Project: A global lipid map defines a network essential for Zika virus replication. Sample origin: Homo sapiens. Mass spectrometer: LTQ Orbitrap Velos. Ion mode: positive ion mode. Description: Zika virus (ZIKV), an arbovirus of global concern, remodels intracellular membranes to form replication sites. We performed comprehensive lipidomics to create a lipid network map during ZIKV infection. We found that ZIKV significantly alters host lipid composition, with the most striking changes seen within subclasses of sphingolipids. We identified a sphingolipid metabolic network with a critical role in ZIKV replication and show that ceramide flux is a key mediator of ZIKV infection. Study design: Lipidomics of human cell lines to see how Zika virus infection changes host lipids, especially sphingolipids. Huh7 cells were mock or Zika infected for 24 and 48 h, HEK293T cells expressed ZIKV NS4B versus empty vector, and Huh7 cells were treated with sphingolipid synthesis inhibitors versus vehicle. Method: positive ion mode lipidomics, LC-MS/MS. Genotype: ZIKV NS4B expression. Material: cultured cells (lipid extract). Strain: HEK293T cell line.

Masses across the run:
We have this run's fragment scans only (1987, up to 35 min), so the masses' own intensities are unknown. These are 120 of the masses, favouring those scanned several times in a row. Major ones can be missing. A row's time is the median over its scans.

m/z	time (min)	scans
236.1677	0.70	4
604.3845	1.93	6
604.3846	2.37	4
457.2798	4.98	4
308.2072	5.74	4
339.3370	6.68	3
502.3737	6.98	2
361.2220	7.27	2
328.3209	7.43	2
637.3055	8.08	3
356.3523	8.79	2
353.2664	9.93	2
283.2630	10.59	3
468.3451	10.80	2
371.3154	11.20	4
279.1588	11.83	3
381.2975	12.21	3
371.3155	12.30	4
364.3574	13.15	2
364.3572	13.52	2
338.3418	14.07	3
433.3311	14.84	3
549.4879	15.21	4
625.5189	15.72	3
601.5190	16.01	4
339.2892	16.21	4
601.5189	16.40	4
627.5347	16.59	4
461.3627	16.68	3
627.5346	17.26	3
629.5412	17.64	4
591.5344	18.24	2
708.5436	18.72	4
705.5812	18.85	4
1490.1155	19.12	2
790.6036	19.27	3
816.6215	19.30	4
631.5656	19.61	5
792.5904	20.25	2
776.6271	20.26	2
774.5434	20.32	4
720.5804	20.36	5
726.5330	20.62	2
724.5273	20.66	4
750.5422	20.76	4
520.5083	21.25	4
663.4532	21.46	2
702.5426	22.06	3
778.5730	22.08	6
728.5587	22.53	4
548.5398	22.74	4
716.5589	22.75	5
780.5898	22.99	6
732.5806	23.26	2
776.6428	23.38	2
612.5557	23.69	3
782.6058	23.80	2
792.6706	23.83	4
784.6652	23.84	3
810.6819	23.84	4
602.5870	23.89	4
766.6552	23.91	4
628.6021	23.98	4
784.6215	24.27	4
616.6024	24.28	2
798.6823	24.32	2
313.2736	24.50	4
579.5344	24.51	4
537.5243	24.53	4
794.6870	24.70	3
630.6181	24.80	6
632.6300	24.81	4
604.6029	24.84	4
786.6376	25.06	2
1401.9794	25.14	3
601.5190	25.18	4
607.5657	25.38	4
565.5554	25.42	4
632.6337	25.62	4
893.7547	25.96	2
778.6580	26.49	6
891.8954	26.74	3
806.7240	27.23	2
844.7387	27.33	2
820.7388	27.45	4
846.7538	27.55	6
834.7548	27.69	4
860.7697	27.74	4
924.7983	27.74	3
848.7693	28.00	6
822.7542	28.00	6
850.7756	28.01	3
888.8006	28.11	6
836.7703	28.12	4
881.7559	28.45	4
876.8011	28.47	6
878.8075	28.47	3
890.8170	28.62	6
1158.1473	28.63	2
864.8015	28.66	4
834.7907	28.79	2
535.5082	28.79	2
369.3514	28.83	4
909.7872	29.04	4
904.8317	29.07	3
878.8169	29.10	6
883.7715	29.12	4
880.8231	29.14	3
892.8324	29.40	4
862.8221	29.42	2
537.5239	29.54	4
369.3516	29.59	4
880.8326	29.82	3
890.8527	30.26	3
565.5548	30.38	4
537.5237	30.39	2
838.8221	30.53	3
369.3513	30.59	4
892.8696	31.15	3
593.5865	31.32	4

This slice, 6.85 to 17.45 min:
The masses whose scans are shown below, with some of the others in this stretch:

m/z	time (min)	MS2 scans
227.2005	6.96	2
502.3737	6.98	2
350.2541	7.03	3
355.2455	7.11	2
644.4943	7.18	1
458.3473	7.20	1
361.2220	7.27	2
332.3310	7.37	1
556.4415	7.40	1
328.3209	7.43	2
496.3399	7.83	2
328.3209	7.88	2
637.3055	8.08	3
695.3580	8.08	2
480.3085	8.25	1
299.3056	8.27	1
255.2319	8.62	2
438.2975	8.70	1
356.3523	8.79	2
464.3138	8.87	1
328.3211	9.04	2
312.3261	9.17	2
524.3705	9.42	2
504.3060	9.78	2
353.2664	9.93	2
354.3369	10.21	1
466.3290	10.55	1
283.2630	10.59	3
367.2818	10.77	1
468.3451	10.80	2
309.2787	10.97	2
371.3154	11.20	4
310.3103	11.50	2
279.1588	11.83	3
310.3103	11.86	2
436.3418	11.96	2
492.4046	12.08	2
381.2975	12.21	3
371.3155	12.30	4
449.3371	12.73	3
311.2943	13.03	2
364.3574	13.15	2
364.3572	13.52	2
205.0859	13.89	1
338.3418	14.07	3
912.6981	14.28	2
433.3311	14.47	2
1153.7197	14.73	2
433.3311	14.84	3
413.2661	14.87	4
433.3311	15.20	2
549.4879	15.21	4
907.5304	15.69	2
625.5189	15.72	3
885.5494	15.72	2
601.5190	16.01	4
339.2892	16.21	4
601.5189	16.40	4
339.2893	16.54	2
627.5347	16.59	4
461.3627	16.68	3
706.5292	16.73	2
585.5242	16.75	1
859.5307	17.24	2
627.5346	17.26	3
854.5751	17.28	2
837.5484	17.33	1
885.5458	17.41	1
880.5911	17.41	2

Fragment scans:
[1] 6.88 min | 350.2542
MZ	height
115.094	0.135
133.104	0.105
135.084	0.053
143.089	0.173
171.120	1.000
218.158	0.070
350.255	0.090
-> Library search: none. Tentative formulas, best first: C18H40NOS2+ 0.14.

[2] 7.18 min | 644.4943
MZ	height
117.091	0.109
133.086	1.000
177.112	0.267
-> Tentatively CCCCCCCCCCCCOCCOCCOCCOCCOCCOCCOCCOCCOCCOCCO or a related isomer (C32H66O11, [M+NH4]+). Estimated probability 0.70.
Annotated peaks: 117.091: C6H13O2+; 133.086: C6H13O3+; 177.112: C8H17O4+

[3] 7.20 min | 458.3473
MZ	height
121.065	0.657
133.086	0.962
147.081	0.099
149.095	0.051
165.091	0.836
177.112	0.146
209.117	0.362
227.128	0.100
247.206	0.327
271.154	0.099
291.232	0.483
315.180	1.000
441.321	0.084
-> Ion C25H48NO6+, likely [M+NH4]+ of C25H44O6; structure open. Estimated probability 1.00. Class: Benzene and substituted derivatives.
Ranked candidates for C25H44O6 [M+NH4]+: CCCCCCC(C)(C)c1ccc(OCCOCCOCCOCCOCCO)cc1: 43%; CCCCCCCCCc1ccc(OCCOCCOCCOCCOCCO)cc1: 11%; CCCCCC(C)(CC)c1ccc(OCCOCCOCCOCCOCCO)cc1: 4%; CCC(C)CCC(CC)c1ccc(OCCOCCOCCOCCOCCO)cc1: 4%; something else: 38%
Annotated peaks: 121.065: C8H9O+; 147.081: C10H11O+; 149.095: C10H13O+; 165.091: C10H13O2+; 209.117: C12H17O3+; 227.128: C12H19O4+; 247.206: C17H27O+; 271.154: C14H23O5+ loss of C11H25NO; 315.180: C16H27O6+ loss of C9H21N; 441.321: C25H45O6+ loss of NH3

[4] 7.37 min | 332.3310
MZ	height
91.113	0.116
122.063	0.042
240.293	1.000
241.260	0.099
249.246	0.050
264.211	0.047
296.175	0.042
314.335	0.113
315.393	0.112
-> Ion formula C23H42N+; adduct and structure open. This scan alone may not settle the call.

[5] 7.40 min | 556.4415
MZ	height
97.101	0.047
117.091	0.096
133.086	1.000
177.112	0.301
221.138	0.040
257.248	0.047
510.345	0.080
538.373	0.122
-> Tentatively Octaethylene glycol monododecyl ether, CCCCCCCCCCCCOCCOCCOCCOCCOCCOCCOCCOCCO or a related isomer (C28H58O9, [M+NH4]+). Estimated probability 0.69.
Annotated peaks: 97.101: C7H13+; 117.091: C6H13O2+; 133.086: C6H13O3+; 177.112: C8H17O4+; 221.138: C10H21O5+; 257.248: C16H33O2+

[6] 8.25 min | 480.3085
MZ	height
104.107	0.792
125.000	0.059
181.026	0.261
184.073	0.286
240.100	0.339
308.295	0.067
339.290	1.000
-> Ion formula C23H47NO7P+; adduct and structure open. Estimated probability 1.00. Class: Glycerophospholipids.
Annotated peaks: 104.107: C5H14NO+; 125.000: C2H6O4P+; 181.026: C5H10O5P+; 184.073: C5H15NO4P+; 240.100: C8H19NO5P+; 308.295: C20H38NO+ loss of C3H9O6P; 339.290: C21H39O3+ loss of C2H8NO4P

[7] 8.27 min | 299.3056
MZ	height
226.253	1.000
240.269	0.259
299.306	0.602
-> Ion C18H39N2O+, likely [M+H]+ of C18H38N2O; structure open. Estimated probability 0.94.
Annotated peaks: 226.253: C15H32N+ loss of C3H7NO; 240.269: C16H34N+ loss of C2H5NO; 299.306: C18H39N2O+ precursor

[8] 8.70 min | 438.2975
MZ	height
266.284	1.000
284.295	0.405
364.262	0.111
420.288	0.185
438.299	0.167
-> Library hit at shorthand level: LPE O-16:1 | C21H44NO6P | [M+H]+.
Annotated peaks: 266.284: C18H36N+ loss of C3H9O6P; 284.295: C18H38NO+ loss of C3H7O5P; 364.262: C18H39NO4P+ loss of C3H6O2; 420.288: C21H43NO5P+ loss of H2O; 438.299: C21H45NO6P+ precursor

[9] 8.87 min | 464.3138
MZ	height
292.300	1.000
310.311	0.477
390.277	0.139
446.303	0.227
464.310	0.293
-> [M+H]+ of LPE O-18:2, C23H46NO6P. Estimated probability 0.95.
Annotated peaks: 292.300: C20H38N+ loss of C3H9O6P; 310.311: C20H40NO+ loss of C3H7O5P; 390.277: C20H41NO4P+ loss of C3H6O2; 446.303: C23H45NO5P+ loss of H2O; 464.310: C23H47NO6P+ precursor

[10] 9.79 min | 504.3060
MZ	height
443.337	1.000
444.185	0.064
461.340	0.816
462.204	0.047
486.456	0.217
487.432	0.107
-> Ion formula C23H48NNaO7P+; adduct and structure open. This scan alone may not settle the call. Much of the strong signal is not assigned to this ion.

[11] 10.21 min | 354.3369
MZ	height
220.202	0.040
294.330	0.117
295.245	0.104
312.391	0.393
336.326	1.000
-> Ion formula C22H44NO2+; adduct and structure open. Estimated probability 0.96.
Annotated peaks: 336.326: C22H42NO+ loss of H2O

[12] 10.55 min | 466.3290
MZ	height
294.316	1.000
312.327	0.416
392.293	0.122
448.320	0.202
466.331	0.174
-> Ion C23H49NO6P+, likely [M+H]+ of C23H48NO6P; structure open. Estimated probability 0.98. Class: Glycerophospholipids.
Annotated peaks: 294.316: C20H40N+ loss of C3H9O6P; 312.327: C20H42NO+ loss of C3H7O5P; 392.293: C20H43NO4P+ loss of C3H6O2; 448.320: C23H47NO5P+ loss of H2O; 466.331: C23H49NO6P+ precursor

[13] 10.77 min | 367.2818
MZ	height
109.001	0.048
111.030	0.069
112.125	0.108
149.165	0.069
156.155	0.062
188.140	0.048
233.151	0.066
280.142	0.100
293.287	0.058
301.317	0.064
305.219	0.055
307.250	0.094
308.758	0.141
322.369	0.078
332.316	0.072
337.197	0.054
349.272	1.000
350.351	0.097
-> Ion formula probably C20H40NaO4+. This ion alone may not settle the call. Estimated probability 0.87.
Annotated peaks: 349.272: C20H38NaO3+ loss of H2O

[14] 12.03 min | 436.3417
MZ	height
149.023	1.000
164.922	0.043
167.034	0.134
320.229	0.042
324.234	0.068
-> Ion formula C26H46NO4+; adduct and structure open. Estimated probability 0.93. Class: Benzene and substituted derivatives.
Ranked candidates for C26H42O4 [M+NH4]+: Dinonyl phthalate, CCCCCCCCCOC(=O)c1ccccc1C(=O)OCCCCCCCCC: 9%; 2-octadecoxycarbonylbenzoic acid, CCCCCCCCCCCCCCCCCCOC(=O)c1ccccc1C(=O)O: 5%; Octyl decyl phthalate, CCCCCCCCCCOC(=O)c1ccccc1C(=O)OCCCCCCCC: 3%; 2-(16-methylheptadecan-7-yloxycarbonyl)benzoic acid, CCCCCCC(CCCCCCCCC(C)C)OC(=O)c1ccccc1C(=O)O: 3%; something else: 80%
Annotated peaks: 149.023: C8H5O3+; 167.034: C8H7O4+

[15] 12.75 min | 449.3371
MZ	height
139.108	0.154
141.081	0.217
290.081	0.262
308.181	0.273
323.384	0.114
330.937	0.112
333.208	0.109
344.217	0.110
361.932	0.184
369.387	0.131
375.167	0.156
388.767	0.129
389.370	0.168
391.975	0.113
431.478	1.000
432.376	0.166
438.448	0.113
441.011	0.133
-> Ion formula probably C26H45N2O4+. This scan alone may not settle the call. Much of the strong signal is not assigned to this ion.

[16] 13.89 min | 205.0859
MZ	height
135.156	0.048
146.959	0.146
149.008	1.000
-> Ion formula probably C12H13O3+. Much of the strong signal is not assigned to this ion.

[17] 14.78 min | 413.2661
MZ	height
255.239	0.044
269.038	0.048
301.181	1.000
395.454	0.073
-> Ion formula probably C24H38NaO4+.

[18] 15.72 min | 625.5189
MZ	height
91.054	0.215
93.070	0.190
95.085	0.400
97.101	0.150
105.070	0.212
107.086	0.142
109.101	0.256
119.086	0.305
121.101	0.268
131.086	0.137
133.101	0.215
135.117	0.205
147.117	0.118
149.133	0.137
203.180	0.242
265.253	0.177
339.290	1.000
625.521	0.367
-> Ion formula C41H69O4+; adduct and structure open. Estimated probability 0.98. Class: Glycerolipids.
Annotated peaks: 91.054: C7H7+; 93.070: C7H9+; 95.085: C7H11+; 97.101: C7H13+; 105.070: C8H9+; 107.086: C8H11+; 109.101: C8H13+; 119.086: C9H11+; 121.101: C9H13+; 131.086: C10H11+; 133.101: C10H13+; 135.117: C10H15+; 147.117: C11H15+; 149.133: C11H17+; 203.180: C15H23+; 265.253: C18H33O+; 339.290: C21H39O3+; 625.521: C41H69O4+ precursor

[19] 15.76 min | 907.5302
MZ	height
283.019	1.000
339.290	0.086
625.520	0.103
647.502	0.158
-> Ion C47H81NaO13P+, likely [M+Na]+ of C47H81O13P; structure open. Estimated probability 0.98. Class: Glycerophospholipids.
Annotated peaks: 283.019: C6H13NaO9P+; 339.290: C21H39O3+; 625.520: C41H69O4+

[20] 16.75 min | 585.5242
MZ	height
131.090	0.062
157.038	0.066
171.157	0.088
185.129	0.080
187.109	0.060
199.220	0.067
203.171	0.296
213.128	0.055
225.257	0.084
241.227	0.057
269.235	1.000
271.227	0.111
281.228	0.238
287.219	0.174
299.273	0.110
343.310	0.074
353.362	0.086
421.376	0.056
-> Ion formula probably C39H69O3+. This scan alone may not settle the call. Much of the strong signal is not assigned to this ion.

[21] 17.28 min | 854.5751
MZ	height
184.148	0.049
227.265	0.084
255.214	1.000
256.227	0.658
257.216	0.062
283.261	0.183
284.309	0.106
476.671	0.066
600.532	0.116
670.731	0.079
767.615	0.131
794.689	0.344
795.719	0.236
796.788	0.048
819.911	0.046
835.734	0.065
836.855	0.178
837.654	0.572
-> Ion formula probably C43H85NO13P+. Much of the strong signal is not assigned to this ion.

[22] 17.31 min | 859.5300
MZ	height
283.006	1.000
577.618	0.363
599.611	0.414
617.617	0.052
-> Tentatively the lipid PI 34:1 (C43H81O13P, [M+Na]+). Estimated probability 0.61.

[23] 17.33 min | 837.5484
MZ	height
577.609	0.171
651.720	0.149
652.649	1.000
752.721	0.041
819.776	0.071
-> Appears at about the same time as scan 22, and together they fit one molecule, C43H81O13P, as [M+Na]+ there and [M+H]+ here. From this scan alone: Ion formula probably C46H79NO10P+. What was isolated is the M+1 isotope of that ion.

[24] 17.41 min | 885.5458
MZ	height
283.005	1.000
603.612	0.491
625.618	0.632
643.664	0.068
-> Ion formula probably C45H83NaO13P+. This scan alone may not settle the call.

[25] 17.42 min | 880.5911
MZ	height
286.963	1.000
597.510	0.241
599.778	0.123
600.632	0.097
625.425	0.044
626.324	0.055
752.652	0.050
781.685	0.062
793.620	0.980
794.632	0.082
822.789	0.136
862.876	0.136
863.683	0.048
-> Ion formula probably C45H87NO13P+.

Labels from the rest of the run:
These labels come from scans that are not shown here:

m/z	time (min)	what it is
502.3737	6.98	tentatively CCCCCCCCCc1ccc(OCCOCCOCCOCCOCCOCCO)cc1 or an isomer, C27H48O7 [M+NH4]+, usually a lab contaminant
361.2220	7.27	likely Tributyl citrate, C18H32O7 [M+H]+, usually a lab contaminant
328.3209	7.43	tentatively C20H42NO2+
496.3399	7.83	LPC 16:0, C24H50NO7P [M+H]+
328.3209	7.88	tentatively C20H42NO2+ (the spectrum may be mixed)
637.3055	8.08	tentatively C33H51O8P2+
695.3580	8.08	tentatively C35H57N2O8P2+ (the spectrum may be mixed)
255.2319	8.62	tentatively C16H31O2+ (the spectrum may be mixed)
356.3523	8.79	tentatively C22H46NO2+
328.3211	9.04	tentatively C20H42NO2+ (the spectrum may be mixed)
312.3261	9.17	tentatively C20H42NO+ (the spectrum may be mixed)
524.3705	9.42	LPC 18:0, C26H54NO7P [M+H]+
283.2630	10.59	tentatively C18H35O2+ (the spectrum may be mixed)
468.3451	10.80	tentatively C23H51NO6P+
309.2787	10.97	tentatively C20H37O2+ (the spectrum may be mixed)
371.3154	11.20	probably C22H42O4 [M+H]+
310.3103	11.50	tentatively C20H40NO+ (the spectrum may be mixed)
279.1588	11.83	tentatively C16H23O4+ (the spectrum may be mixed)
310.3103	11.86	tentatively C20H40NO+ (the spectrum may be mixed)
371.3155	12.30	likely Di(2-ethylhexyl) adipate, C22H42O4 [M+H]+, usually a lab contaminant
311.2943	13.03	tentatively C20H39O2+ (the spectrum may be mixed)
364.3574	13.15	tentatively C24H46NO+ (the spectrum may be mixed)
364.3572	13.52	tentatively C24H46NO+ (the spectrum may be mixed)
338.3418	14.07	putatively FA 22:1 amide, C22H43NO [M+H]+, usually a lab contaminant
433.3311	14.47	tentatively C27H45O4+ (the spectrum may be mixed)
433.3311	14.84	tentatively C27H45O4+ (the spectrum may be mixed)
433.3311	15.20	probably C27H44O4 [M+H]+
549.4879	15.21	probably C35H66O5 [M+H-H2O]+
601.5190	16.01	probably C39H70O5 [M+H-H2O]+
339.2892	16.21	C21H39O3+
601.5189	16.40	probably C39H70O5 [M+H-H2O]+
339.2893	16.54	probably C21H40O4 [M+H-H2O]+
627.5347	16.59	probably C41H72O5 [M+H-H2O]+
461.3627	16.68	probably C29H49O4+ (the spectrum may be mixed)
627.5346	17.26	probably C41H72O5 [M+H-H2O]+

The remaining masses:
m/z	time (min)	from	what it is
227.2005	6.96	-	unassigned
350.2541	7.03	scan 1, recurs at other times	unassigned (perhaps background, or a peak's tail)
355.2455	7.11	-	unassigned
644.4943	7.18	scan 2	tentatively CCCCCCCCCCCCOCCOCCOCCOCCOCCOCCOCCOCCOCCOCCO or an isomer, C32H66O11 [M+NH4]+, usually a lab contaminant
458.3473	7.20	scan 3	probably C25H44O6 [M+NH4]+
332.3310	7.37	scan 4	probably C23H42N+
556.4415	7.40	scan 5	tentatively Octaethylene glycol monododecyl ether or an isomer, C28H58O9 [M+NH4]+, usually a lab contaminant
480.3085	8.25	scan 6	C23H47NO7P+
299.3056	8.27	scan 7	probably C18H38N2O [M+H]+
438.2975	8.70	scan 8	putatively LPE O-16:1, C21H44NO6P [M+H]+
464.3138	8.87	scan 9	LPE O-18:2, C23H46NO6P [M+H]+
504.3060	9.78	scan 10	probably C23H48NNaO7P+ (the spectrum may be mixed)
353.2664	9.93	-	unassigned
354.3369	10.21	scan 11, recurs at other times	C22H44NO2+ (perhaps background, or a peak's tail)
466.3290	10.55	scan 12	probably C23H48NO6P [M+H]+
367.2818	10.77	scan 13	tentatively C20H40NaO4+
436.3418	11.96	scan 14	C26H46NO4+
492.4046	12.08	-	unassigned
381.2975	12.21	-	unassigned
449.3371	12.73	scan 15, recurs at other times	tentatively C26H45N2O4+ (the spectrum may be mixed) (perhaps background, or a peak's tail)
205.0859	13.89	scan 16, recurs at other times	tentatively C12H13O3+ (the spectrum may be mixed) (perhaps background, or a peak's tail)
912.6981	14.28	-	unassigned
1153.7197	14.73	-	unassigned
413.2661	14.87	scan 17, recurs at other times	tentatively C24H38NaO4+ (perhaps background, or a peak's tail)
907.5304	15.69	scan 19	probably C47H81O13P [M+Na]+
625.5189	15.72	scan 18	C41H69O4+
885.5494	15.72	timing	probably [M+H]+ of the molecule that gives 907.5304 (C47H81O13P)
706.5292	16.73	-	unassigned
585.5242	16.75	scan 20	tentatively C39H69O3+ (the spectrum may be mixed)
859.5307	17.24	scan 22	tentatively PI 34:1, C43H81O13P [M+Na]+
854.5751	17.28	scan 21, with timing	probably [M+NH4]+ of the molecule that gives 859.5307 (tentatively PI 34:1)
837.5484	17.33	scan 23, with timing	probably [M+H]+ of the molecule that gives 859.5307 (tentatively PI 34:1)
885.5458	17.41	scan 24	tentatively C45H83NaO13P+
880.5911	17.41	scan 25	tentatively C45H87NO13P+

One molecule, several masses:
- At 15.69 min, 2 masses probably come from one molecule, C47H81O13P: 907.5304 [M+Na]+ and 885.5494 [M+H]+.
- At 17.24 min, 3 masses probably come from one molecule, tentatively PI 34:1 (C43H81O13P): 859.5307 [M+Na]+, 837.5484 [M+H]+ and 854.5751 [M+NH4]+.